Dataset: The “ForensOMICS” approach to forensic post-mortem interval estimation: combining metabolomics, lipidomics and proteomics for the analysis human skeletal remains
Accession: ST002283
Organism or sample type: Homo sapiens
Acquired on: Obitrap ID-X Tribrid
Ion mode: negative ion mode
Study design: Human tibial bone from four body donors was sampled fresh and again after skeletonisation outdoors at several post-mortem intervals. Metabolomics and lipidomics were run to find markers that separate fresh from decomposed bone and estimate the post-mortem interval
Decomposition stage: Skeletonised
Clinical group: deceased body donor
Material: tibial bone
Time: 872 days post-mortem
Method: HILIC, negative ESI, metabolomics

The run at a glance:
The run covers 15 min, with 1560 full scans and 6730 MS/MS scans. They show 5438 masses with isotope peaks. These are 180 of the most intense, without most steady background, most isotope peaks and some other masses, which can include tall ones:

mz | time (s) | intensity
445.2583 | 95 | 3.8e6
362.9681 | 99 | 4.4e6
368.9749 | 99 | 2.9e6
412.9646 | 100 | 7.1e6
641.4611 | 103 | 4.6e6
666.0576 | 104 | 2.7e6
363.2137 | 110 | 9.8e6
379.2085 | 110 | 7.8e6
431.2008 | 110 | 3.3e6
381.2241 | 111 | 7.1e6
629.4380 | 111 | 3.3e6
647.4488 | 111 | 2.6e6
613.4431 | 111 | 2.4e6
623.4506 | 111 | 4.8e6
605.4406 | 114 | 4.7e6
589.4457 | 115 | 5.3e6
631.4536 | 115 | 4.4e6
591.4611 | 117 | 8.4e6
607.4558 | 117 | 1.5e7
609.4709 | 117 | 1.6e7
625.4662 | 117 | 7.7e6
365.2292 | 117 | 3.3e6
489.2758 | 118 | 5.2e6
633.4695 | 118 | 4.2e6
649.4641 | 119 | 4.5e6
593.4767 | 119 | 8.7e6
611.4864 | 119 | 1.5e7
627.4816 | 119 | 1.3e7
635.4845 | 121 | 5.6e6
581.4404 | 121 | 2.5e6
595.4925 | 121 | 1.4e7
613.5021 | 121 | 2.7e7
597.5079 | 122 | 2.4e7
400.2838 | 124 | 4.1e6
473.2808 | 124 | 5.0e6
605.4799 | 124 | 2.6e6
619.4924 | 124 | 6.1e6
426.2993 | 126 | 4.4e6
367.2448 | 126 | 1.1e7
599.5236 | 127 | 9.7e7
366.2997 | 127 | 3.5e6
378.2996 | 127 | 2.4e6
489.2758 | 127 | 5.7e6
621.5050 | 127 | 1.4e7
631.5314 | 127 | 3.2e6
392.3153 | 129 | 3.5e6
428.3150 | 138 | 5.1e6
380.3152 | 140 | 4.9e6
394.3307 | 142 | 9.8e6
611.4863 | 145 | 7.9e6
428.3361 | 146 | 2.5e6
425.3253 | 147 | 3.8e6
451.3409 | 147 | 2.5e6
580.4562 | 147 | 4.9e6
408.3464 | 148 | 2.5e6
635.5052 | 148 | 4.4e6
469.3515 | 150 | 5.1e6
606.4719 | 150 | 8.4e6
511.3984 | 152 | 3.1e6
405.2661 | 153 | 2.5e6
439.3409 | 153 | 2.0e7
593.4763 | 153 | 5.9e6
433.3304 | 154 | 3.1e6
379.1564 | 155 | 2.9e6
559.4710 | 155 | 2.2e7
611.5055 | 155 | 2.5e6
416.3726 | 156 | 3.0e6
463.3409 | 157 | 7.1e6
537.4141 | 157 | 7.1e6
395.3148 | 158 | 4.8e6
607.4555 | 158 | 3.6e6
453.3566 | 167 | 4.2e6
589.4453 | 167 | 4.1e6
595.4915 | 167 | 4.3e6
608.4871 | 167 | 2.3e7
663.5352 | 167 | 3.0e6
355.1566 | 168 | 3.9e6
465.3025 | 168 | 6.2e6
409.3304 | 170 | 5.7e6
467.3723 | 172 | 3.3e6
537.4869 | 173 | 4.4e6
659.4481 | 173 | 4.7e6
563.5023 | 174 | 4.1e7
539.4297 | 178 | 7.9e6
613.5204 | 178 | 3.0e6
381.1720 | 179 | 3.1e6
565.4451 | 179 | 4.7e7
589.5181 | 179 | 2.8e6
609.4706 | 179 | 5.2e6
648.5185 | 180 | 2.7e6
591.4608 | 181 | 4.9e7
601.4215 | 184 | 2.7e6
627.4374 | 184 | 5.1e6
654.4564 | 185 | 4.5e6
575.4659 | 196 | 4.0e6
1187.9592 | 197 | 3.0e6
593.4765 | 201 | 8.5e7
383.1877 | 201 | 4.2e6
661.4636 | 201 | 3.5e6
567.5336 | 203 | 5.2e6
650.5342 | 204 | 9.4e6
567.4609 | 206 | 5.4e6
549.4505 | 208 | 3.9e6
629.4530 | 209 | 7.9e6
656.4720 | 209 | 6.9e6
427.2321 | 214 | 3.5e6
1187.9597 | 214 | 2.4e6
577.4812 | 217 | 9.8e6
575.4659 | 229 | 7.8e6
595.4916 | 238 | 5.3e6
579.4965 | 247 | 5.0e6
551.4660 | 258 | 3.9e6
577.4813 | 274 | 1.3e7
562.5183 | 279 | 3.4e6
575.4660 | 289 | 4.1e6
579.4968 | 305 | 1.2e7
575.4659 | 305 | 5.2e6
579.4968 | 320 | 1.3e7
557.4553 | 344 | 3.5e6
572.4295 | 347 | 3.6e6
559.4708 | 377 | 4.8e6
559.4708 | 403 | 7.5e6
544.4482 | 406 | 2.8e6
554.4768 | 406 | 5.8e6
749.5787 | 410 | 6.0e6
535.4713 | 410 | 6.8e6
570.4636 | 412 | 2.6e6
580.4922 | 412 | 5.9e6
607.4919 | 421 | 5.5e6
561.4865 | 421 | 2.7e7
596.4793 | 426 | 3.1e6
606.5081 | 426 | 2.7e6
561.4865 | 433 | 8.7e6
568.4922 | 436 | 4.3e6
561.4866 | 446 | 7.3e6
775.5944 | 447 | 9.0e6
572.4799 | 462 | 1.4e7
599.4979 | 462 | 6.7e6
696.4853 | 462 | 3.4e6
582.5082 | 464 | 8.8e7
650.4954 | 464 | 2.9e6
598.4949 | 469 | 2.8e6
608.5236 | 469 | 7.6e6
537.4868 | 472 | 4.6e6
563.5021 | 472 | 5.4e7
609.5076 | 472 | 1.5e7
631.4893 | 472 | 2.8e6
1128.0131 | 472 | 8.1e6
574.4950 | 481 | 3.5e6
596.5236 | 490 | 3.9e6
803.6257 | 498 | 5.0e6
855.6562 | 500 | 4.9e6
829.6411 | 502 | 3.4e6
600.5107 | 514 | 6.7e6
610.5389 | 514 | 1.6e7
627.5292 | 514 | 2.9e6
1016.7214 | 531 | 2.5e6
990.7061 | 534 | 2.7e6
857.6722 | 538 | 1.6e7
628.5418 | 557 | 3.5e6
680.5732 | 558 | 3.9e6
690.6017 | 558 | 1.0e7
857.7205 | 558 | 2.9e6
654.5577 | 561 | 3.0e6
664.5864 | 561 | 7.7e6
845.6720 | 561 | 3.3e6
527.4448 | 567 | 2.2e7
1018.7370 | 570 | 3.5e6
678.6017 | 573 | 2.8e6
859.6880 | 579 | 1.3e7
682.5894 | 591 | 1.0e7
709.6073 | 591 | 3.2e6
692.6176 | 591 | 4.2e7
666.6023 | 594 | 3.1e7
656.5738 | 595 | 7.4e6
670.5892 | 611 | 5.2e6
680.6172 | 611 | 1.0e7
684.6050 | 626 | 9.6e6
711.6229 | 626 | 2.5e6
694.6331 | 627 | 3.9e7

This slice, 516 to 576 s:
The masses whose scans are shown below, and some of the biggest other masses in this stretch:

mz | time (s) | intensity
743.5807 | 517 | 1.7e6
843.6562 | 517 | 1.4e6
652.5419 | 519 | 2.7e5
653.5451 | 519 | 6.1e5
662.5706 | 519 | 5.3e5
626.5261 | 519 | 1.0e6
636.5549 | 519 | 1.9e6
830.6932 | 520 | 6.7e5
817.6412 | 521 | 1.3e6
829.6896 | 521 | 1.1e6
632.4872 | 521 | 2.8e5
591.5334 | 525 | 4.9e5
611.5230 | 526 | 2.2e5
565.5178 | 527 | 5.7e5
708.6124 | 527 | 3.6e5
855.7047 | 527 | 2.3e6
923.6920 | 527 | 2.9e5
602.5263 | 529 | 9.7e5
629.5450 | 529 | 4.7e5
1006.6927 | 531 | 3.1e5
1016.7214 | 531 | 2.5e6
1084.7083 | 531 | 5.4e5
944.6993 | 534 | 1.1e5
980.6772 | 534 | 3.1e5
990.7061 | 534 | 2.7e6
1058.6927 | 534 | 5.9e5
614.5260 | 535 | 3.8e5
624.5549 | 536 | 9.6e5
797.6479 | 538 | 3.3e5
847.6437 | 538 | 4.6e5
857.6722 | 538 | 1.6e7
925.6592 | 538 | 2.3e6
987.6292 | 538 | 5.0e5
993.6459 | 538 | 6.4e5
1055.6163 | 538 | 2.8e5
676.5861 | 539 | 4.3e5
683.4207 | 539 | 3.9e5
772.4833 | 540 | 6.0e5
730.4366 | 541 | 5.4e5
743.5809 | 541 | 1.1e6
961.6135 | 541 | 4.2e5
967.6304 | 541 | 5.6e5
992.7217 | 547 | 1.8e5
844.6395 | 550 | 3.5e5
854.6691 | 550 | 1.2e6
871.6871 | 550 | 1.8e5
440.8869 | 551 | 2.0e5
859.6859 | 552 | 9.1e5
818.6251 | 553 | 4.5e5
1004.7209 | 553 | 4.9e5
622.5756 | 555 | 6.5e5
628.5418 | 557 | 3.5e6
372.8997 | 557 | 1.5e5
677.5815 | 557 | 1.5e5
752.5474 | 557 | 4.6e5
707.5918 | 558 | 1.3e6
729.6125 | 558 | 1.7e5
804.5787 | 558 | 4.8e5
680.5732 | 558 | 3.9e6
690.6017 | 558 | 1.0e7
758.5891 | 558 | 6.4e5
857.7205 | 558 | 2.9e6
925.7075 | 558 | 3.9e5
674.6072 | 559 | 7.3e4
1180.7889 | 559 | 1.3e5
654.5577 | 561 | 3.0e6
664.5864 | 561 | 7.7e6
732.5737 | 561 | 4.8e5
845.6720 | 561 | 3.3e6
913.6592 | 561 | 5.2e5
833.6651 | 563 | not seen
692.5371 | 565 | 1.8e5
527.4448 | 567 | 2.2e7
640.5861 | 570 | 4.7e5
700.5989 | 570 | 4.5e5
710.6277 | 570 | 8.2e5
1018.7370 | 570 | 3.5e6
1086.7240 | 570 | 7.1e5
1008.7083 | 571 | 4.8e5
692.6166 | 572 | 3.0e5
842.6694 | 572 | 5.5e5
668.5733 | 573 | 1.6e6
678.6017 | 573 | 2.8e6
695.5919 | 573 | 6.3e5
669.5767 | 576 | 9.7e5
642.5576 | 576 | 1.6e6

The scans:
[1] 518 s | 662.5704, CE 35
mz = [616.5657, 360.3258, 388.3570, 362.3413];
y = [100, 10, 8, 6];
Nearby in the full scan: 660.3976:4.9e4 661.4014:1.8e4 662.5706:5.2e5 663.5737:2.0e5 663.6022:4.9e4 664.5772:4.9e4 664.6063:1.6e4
The ion is C41H76NO5-. Confidence 0.97. Likely class: Sphingolipids.
Assigned peaks:
m/z 360.3258 C24H42NO-
m/z 362.3413 C24H44NO-
m/z 388.3570 C26H46NO-
m/z 616.5657 C40H74NO3- loss of CH2O2

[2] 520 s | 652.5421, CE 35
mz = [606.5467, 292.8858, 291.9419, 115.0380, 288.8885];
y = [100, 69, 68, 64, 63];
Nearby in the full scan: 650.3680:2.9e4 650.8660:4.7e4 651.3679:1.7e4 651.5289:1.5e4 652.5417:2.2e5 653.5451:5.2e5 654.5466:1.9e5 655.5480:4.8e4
Likely inorganic or metal-containing ion. Confidence 0.65.

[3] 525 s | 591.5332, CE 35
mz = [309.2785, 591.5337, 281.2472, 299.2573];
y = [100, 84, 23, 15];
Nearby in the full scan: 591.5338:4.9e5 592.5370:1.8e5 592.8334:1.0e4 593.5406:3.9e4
The ion is C38H71O4-. Confidence 0.99. Likely class: Fatty Acyls.
Assigned peaks:
m/z 281.2472 C18H33O2-
m/z 299.2573 C18H35O3-
m/z 309.2785 C20H37O2-
m/z 591.5337 C38H71O4- (precursor)

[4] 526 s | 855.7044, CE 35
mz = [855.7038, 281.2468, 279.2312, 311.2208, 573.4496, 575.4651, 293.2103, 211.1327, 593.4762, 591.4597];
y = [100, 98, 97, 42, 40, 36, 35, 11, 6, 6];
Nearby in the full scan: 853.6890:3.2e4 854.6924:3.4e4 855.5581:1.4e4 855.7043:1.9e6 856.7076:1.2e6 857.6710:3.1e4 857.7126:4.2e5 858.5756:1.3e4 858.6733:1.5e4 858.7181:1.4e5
Best ion formula, uncertain: C54H95O7-. Confidence 0.64.
Assigned peaks:
m/z 211.1327 C12H19O3-
m/z 279.2312 C18H31O2-
m/z 281.2468 C18H33O2-
m/z 293.2103 C18H29O3-
m/z 311.2208 C18H31O4-
m/z 573.4496 C36H61O5-
m/z 575.4651 C36H63O5-
m/z 591.4597 C36H63O6-
m/z 593.4762 C36H65O6-
m/z 855.7038 C54H95O7- (precursor)

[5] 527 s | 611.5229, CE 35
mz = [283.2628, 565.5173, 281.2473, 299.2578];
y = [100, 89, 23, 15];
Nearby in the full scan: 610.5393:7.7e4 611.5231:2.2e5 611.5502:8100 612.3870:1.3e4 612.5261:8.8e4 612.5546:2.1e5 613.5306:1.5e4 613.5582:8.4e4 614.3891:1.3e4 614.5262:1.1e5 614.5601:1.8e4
The ion is C37H71O6-. Confidence 1.00. Likely class: Fatty Acyls.
Assigned peaks:
m/z 281.2473 C18H33O2-
m/z 283.2628 C18H35O2-
m/z 299.2578 C18H35O3-
m/z 565.5173 C36H69O4- loss of CH2O2

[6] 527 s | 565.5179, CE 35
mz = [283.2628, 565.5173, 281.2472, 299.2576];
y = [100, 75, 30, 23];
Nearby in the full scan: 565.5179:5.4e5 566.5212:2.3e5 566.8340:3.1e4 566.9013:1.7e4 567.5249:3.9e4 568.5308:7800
The ion is C36H69O4-. Confidence 0.99. Likely class: Fatty Acyls.
Assigned peaks:
m/z 281.2472 C18H33O2-
m/z 283.2628 C18H35O2-
m/z 299.2576 C18H35O3-
m/z 565.5173 C36H69O4- (precursor)

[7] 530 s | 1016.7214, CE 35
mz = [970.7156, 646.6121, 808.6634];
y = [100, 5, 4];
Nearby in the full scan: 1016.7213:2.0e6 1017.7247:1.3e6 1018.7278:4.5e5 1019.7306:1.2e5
The ion is C55H102NO15-. Confidence 0.99. Likely class: Sphingolipids.
Assigned peaks:
m/z 646.6121 C42H80NO3-
m/z 808.6634 C48H90NO8-
m/z 970.7156 C54H100NO13- loss of CH2O2

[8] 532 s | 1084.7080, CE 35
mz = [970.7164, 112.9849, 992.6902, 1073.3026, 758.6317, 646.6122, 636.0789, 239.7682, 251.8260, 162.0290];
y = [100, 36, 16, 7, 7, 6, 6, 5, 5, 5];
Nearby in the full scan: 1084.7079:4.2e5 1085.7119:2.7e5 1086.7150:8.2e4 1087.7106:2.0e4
Elutes with scan 7, and together they fit one molecule, C54H101NO13, as [M+HCOO]- there and [M+HCOO+HCOONa]- here. The ion is then C56H103NNaO17-.
Assigned peaks:
m/z 112.9849 C2H2NaO4-

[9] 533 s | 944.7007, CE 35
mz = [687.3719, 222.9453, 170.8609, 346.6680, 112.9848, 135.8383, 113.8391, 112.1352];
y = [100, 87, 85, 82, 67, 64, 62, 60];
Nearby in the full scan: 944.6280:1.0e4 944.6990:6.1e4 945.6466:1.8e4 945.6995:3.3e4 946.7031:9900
Best ion formula, uncertain: C52H98NO13-. This ion alone may not settle the call. Much of the strong signal is not assigned to this ion.

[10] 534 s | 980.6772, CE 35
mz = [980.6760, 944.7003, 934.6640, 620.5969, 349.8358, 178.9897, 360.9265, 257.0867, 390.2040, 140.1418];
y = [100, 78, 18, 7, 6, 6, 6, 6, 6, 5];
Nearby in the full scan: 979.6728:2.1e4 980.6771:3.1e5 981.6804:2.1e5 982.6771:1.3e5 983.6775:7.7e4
Comes out with scan 9, and the two masses fit one molecule, C52H99NO13, as [M-H]- there and [M+Cl]- here. Without that clue: Mass differences fit HCl to 944.7003, CH2O2 to 934.6640. No confident formula. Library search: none.

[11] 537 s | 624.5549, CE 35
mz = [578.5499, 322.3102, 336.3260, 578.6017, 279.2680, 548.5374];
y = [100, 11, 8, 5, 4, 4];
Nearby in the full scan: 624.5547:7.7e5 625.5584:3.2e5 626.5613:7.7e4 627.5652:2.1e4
The ion is C38H74NO5-. Confidence 1.00. Likely class: Sphingolipids.
Assigned peaks:
m/z 279.2680 C19H35O-
m/z 322.3102 C21H40NO-
m/z 336.3260 C22H42NO-
m/z 548.5374 C36H70NO2- loss of C2H4O3
m/z 578.5499 C37H72NO3- loss of CH2O2

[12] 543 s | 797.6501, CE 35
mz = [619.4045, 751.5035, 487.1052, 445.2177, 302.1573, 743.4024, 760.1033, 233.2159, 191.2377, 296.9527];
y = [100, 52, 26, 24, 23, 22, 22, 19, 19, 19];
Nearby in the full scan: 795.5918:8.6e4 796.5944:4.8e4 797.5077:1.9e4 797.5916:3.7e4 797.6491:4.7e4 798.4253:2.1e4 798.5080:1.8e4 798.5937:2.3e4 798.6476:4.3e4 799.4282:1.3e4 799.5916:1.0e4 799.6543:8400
Best ion formula, uncertain: C46H90N2O6P-. This ion alone may not settle the call. Much of the strong signal is not assigned to this ion. The spectrum may be mixed.

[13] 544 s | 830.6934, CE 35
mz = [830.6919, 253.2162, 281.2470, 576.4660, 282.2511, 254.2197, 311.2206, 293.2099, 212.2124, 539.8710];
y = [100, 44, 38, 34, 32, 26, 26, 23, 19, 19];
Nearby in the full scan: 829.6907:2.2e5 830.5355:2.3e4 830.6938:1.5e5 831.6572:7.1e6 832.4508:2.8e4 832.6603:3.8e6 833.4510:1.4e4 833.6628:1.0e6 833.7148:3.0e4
Best ion formula, uncertain: C52H93O7-.

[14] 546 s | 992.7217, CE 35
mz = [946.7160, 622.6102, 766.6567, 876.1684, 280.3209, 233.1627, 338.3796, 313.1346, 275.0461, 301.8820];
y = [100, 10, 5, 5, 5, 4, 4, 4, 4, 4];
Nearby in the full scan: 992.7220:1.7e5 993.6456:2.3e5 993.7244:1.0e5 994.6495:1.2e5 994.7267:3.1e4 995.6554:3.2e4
Best ion formula, uncertain: C53H100NO15-. What was isolated is the M+2 isotope of that ion. Confidence 0.53.

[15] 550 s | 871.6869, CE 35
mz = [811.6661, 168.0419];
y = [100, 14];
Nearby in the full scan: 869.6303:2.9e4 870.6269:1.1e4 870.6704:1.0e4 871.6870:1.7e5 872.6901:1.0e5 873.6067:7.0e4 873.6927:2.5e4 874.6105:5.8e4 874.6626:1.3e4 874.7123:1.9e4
Lipid: SM 43:2;O2 (C48H95N2O6P, [M+HCOO]-).
Assigned peaks:
m/z 168.0419 C4H11NO4P-
m/z 811.6661 C47H92N2O6P- loss of C2H4O2

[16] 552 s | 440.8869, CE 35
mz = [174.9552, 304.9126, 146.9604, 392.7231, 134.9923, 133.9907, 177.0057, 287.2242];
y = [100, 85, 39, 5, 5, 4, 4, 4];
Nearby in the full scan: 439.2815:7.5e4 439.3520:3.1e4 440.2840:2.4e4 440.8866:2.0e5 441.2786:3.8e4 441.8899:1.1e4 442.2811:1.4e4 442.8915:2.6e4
Likely inorganic or metal-containing ion. A better scan would help confirm this. Confidence 0.78.

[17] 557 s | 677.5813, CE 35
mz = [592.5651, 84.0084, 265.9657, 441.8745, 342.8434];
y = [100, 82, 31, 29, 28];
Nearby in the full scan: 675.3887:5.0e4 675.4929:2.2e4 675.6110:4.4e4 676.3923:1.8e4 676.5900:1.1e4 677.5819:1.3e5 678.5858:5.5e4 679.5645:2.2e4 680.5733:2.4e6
Likely inorganic or metal-containing ion. Confidence 0.65.

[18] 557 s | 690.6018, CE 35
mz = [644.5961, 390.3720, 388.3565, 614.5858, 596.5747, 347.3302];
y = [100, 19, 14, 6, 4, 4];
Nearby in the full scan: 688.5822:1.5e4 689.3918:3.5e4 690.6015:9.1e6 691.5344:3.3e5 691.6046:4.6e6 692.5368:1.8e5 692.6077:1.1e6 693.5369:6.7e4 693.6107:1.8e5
The ion is C43H80NO5-. Confidence 1.00.
Assigned peaks:
m/z 347.3302 C24H43O-
m/z 388.3565 C26H46NO-
m/z 390.3720 C26H48NO-
m/z 596.5747 C41H74NO- loss of C2H6O4
m/z 614.5858 C41H76NO2- loss of C2H4O3
m/z 644.5961 C42H78NO3- loss of CH2O2

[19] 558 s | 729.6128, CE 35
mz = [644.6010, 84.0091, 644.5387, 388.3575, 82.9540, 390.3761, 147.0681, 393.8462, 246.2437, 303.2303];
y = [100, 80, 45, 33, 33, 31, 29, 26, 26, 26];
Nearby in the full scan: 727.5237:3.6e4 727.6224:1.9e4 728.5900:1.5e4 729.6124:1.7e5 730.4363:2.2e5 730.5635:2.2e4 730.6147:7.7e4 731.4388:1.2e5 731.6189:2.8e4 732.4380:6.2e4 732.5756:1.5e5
Ranked ion formulas (unconfirmed): C45H81N2O5- 0.09. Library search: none.

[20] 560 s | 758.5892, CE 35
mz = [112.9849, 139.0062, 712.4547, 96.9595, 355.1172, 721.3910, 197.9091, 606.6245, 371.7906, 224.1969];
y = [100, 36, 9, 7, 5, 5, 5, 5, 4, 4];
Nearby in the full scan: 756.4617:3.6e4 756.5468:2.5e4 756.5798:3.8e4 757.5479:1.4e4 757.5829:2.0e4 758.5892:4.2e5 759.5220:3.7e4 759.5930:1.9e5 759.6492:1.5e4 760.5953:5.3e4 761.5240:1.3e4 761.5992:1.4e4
Comes out with scan 18, and together they fit one molecule, C42H79NO3, as [M+HCOO]- there and [M+HCOO+HCOONa]- here. That would make the ion C44H81NNaO7-.
Assigned peaks:
m/z 112.9849 C2H2NaO4-
m/z 224.1969 C12H27NNaO-

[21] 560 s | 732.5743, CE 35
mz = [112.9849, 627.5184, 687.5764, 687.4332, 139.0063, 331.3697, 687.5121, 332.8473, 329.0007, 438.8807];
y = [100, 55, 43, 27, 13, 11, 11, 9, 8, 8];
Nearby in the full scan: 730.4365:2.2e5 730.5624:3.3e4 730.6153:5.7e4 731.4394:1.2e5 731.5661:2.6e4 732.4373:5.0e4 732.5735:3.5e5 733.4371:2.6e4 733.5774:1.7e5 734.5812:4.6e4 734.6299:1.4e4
The ion is C42H79NNaO7-. This ion alone may not settle the call. Confidence 0.98.
Assigned peaks:
m/z 112.9849 C2H2NaO4-
m/z 687.5121 C40H72NaO7- loss of C2H7N

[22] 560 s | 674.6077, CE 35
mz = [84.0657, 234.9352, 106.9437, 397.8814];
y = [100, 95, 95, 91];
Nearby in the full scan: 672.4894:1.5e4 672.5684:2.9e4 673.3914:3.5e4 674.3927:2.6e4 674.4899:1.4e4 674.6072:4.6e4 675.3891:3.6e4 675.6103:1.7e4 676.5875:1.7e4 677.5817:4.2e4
Likely inorganic or metal-containing ion. Confidence 0.65.

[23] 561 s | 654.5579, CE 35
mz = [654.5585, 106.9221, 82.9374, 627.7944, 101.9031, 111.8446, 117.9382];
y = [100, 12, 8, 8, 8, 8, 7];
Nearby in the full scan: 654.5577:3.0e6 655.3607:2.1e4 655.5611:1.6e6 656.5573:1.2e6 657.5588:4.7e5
Likely inorganic or metal-containing ion. Confidence 0.65.

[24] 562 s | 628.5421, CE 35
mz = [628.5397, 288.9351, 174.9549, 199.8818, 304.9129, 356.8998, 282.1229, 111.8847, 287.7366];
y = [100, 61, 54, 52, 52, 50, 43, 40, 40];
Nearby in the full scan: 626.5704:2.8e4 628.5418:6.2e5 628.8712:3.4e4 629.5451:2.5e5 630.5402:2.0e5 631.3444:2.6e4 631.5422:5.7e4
Likely inorganic or metal-containing ion. Confidence 0.65.

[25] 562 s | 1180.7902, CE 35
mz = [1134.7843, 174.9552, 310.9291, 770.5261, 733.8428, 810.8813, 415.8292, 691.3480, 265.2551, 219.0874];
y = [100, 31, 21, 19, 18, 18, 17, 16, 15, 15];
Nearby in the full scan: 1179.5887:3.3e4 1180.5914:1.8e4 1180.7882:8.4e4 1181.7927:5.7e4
Best ion formula, uncertain: C61H114NO20-. Confidence 0.57.
Assigned peaks:
m/z 219.0874 C9H15O6-
m/z 265.2551 C18H33O-
m/z 691.3480 C33H55O15-
m/z 770.5261 C38H76NO14-
m/z 1134.7843 C60H112NO18- loss of CH2O2

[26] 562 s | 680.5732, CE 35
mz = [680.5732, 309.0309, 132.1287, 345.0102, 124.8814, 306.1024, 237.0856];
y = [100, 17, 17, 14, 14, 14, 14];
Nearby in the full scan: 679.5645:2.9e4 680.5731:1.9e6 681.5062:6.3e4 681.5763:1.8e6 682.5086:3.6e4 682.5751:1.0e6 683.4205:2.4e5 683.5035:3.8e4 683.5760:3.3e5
Elutes with scan 18, and the two masses fit one molecule, C42H79NO3, as [M+HCOO]- there and [M+Cl]- here. Going by this scan only: Likely inorganic or metal-containing ion. A better scan would help confirm this. Confidence 0.77.

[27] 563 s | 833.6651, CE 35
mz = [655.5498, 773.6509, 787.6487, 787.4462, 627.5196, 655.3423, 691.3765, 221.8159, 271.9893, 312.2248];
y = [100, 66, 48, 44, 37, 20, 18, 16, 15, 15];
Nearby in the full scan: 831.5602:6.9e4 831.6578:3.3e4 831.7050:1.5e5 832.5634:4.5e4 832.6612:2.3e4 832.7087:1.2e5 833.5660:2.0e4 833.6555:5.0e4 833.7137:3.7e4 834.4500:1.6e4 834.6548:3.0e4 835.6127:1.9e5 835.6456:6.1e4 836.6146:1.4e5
Best ion formula, uncertain: C46H94N2O8P-. A better scan would help confirm this.

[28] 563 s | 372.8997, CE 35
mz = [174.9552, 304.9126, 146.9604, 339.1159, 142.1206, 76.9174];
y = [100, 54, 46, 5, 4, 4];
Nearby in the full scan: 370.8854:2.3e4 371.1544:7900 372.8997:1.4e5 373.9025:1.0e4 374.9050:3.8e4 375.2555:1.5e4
Likely inorganic or metal-containing ion. Confidence 0.80.

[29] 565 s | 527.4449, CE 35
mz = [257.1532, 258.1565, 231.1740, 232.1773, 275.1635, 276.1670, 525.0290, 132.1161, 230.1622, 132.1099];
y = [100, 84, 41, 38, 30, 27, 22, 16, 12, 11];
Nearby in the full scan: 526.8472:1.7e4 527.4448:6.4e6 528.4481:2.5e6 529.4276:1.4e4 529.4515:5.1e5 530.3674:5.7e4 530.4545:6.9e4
Likely formula C35H60O3 ([M-H]-, ion C35H59O3-). Much of the strong signal is not assigned to this ion.

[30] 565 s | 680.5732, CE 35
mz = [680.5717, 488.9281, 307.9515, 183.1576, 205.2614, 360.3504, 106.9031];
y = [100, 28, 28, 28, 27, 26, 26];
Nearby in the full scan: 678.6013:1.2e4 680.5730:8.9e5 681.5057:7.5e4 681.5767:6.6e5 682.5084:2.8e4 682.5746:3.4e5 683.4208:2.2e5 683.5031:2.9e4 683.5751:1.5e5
Appears at about the same time as scan 18, and together they fit one molecule, C42H79NO3, as [M+HCOO]- there and [M+Cl]- here. From this scan alone: Likely inorganic or metal-containing ion. A better scan would help confirm this. Confidence 0.78.

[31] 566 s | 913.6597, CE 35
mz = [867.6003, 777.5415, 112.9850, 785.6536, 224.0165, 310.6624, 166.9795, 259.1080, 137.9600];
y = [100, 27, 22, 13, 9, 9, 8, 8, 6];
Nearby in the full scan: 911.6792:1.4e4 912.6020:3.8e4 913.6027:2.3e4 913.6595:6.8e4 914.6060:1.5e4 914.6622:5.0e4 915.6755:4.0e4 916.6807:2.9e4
Best ion formula, uncertain: C48H95N2NaO10P-. This ion alone may not settle the call. Confidence 0.68.
Assigned peaks:
m/z 112.9850 C2H2NaO4-
m/z 137.9600 CHNO5P-
m/z 867.6003 C47H89NaO10P- loss of CH6N2

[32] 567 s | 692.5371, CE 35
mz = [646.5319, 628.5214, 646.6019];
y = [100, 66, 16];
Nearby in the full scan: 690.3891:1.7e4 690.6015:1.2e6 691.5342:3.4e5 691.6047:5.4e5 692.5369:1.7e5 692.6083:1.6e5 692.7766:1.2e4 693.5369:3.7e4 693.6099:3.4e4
Likely inorganic or metal-containing ion. Confidence 0.80. The spectrum may be mixed.

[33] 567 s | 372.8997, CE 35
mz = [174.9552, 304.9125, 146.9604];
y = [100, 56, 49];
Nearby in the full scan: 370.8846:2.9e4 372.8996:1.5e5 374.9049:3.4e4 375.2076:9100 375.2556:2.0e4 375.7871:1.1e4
Likely inorganic or metal-containing ion. Confidence 0.80.

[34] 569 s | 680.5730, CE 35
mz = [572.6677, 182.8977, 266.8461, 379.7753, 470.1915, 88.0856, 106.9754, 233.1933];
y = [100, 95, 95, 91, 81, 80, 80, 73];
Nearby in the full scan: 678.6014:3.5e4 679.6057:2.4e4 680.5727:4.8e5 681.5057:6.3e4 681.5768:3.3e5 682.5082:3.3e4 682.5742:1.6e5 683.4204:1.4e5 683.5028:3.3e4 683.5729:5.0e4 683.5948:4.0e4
Elutes with scan 18, and the two masses fit one molecule, C42H79NO3, as [M+HCOO]- there and [M+Cl]- here. Without that clue: Likely inorganic or metal-containing ion. Confidence 0.65.

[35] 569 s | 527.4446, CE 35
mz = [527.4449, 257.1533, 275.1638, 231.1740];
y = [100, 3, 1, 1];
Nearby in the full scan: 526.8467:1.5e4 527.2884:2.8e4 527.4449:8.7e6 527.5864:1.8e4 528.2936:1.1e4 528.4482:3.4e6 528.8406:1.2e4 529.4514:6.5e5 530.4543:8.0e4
Likely formula C35H60O3 ([M-H]-, ion C35H59O3-). Confidence 0.99.
Assigned peaks:
m/z 231.1740 C16H23O-
m/z 257.1533 C17H21O2-
m/z 275.1638 C17H23O3-
m/z 527.4449 C35H59O3- (precursor)
Chance of each structure for C35H60O3 [M-H]-:
CCCCCCCCCCCCCCCCCCOC(=O)C=Cc1cc(C(C)(C)C)c(O)c(C(C)(C)C)c1, p=23%
CCCCCCCCCCCCCCCCCCOC(=O)C=Cc1cc(C(C)(C)C)cc(C(C)(C)C)c1O, p=8%
octadecyl 2-(3,5-ditert-butyl-2-hydroxyphenyl)prop-2-enoate, C=C(C(=O)OCCCCCCCCCCCCCCCCCC)c1cc(C(C)(C)C)cc(C(C)(C)C)c1O, p=3%
something else, p=66%

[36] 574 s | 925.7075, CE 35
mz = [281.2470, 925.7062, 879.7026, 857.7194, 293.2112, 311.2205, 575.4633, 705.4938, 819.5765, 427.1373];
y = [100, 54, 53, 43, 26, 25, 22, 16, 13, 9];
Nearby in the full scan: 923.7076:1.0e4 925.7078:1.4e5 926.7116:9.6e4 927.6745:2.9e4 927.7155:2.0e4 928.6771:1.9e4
Best ion formula, uncertain: C57H97O9-. This ion alone may not settle the call. Confidence 0.52.
Assigned peaks:
m/z 281.2470 C18H33O2-
m/z 293.2112 C18H29O3-
m/z 311.2205 C18H31O4-
m/z 575.4633 C36H63O5-
m/z 705.4938 C41H69O9-
m/z 879.7026 C56H95O7- loss of CH2O2
m/z 925.7062 C57H97O9- (precursor)

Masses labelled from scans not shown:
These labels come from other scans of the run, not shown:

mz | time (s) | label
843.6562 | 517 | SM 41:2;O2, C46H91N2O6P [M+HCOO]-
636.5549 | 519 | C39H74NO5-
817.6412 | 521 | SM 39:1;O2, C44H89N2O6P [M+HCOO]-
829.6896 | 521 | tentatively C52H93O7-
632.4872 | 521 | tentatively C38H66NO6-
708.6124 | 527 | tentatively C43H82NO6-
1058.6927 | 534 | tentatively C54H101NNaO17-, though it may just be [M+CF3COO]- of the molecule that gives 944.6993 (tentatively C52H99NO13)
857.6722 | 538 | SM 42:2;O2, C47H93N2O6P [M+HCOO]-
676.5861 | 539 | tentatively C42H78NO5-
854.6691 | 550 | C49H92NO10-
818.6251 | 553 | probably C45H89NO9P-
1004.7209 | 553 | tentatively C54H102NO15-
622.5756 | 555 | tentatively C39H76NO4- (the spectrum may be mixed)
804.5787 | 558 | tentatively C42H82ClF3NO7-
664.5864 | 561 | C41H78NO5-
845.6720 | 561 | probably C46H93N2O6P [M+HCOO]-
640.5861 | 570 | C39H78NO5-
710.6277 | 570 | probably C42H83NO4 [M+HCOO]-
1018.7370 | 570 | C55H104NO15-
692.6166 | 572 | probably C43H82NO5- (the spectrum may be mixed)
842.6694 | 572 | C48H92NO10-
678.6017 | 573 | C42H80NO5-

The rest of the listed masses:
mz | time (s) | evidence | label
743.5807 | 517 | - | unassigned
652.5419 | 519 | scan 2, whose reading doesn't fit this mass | unassigned
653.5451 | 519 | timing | probably [M+NO3]- of the molecule that gives 636.5549 (C38H73NO3)
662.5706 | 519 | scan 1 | C41H76NO5-
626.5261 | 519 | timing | probably [M+Cl]- of the molecule that gives 636.5549 (C38H73NO3)
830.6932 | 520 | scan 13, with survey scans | probably an isotope peak of 829.6896
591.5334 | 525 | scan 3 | C38H71O4-
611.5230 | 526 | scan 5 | C37H71O6-
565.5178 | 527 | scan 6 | C36H69O4-
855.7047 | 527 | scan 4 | tentatively C54H95O7-
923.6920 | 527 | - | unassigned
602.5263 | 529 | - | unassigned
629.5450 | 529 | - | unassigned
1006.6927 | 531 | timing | probably [M+Cl]- of the molecule that gives 1016.7214 (C54H101NO13)
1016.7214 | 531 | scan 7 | C55H102NO15-, which with 1006.6927 and 1084.7083 fits [M+HCOO]- of C54H101NO13
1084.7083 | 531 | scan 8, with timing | probably [M+HCOO+HCOONa]- of the molecule that gives 1016.7214 (C54H101NO13)
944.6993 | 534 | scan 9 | tentatively C52H98NO13- (the spectrum may be mixed), which with 990.7061 and 980.6772 fits [M-H]- of C52H99NO13
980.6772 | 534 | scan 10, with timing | probably [M+Cl]- of the molecule that gives 944.6993 (tentatively C52H99NO13)
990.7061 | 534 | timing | probably [M+HCOO]- of the molecule that gives 944.6993 (tentatively C52H99NO13)
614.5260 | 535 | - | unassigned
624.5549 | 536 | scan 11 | C38H74NO5-
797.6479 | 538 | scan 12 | tentatively C46H90N2O6P- (the spectrum may be mixed)
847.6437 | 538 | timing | probably [M+Cl]- of the molecule that gives 857.6722 (SM 42:2;O2)
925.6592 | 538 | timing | probably [M+HCOO+HCOONa]- of the molecule that gives 857.6722 (SM 42:2;O2)
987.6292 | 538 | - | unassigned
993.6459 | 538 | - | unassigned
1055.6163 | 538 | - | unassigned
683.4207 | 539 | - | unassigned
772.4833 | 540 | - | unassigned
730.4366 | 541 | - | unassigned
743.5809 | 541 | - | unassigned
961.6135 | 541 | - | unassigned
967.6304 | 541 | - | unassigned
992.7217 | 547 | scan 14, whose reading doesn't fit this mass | unassigned
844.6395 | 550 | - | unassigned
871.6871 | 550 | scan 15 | SM 43:2;O2, C48H95N2O6P [M+HCOO]-
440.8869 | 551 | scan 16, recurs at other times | probably an inorganic or metal-containing ion (perhaps background, or a peak's tail)
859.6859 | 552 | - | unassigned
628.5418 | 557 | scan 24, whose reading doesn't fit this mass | unassigned
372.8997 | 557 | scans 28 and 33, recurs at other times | probably an inorganic or metal-containing ion (perhaps background, or a peak's tail)
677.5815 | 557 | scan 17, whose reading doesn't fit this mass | unassigned
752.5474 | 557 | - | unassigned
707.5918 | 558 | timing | probably [M+NO3]- of the molecule that gives 690.6017 (C42H79NO3)
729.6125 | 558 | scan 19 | unassigned
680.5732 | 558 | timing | probably [M+Cl]- of the molecule that gives 690.6017 (C42H79NO3)
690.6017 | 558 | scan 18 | C43H80NO5-, which with 680.5732, 707.5918 and 758.5891 fits [M+HCOO]- of C42H79NO3
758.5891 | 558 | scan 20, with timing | probably [M+HCOO+HCOONa]- of the molecule that gives 690.6017 (C42H79NO3)
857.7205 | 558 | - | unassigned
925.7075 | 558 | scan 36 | tentatively C57H97O9-
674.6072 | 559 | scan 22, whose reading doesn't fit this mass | unassigned
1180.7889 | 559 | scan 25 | tentatively C61H114NO20-
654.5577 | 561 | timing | probably [M+Cl]- of the molecule that gives 664.5864 (C40H77NO3)
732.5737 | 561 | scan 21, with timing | probably [M+HCOO+HCOONa]- of the molecule that gives 664.5864 (C40H77NO3)
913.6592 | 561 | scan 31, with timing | probably [M+HCOO+HCOONa]- of the molecule that gives 845.6720 (C46H93N2O6P)
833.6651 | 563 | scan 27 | tentatively C46H94N2O8P- (not in the survey scan, so doubtful)
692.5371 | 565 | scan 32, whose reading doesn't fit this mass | unassigned
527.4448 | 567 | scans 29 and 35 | probably C35H60O3 [M-H]- (the spectrum may be mixed)
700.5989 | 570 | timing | probably [M+Cl]- of the molecule that gives 710.6277 (C42H83NO4)
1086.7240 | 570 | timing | probably [M+HCOO+HCOONa]- of the molecule that gives 1018.7370 (C54H103NO13)
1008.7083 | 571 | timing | probably [M+Cl]- of the molecule that gives 1018.7370 (C54H103NO13)
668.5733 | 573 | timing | probably [M+Cl]- of the molecule that gives 678.6017 (C41H79NO3)
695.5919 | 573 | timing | probably [M+NO3]- of the molecule that gives 678.6017 (C41H79NO3)
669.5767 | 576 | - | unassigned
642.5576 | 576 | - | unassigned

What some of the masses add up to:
- At 519 s, 3 masses probably come from one molecule, C38H73NO3: 636.5549 [M+HCOO]-, 626.5261 [M+Cl]- and 653.5451 [M+NO3]-.
- At 531 s, 3 masses probably come from one molecule, C54H101NO13: 1016.7214 [M+HCOO]-, 1006.6927 [M+Cl]- and 1084.7083 [M+HCOO+HCOONa]-.
- At 534 s, 3 masses probably come from one molecule, C52H99NO13: 944.6993 [M-H]-, 990.7061 [M+HCOO]- and 980.6772 [M+Cl]-.
- At 538 s, 3 masses probably come from one molecule, SM 42:2;O2 (C47H93N2O6P): 857.6722 [M+HCOO]-, 847.6437 [M+Cl]- and 925.6592 [M+HCOO+HCOONa]-.
- At 558 s, 4 masses probably come from one molecule, C42H79NO3: 690.6017 [M+HCOO]-, 680.5732 [M+Cl]-, 707.5918 [M+NO3]- and 758.5891 [M+HCOO+HCOONa]-.
- At 561 s, 2 masses probably come from one molecule, C46H93N2O6P: 845.6720 [M+HCOO]- and 913.6592 [M+HCOO+HCOONa]-.
- At 561 s, 3 masses probably come from one molecule, C40H77NO3: 664.5864 [M+HCOO]-, 654.5577 [M+Cl]- and 732.5737 [M+HCOO+HCOONa]-.
- At 570 s, 2 masses probably come from one molecule, C42H83NO4: 710.6277 [M+HCOO]- and 700.5989 [M+Cl]-.
- At 570 s, 3 masses probably come from one molecule, C54H103NO13: 1018.7370 [M+HCOO]-, 1008.7083 [M+Cl]- and 1086.7240 [M+HCOO+HCOONa]-.
- At 573 s, 3 masses probably come from one molecule, C41H79NO3: 678.6017 [M+HCOO]-, 668.5733 [M+Cl]- and 695.5919 [M+NO3]-.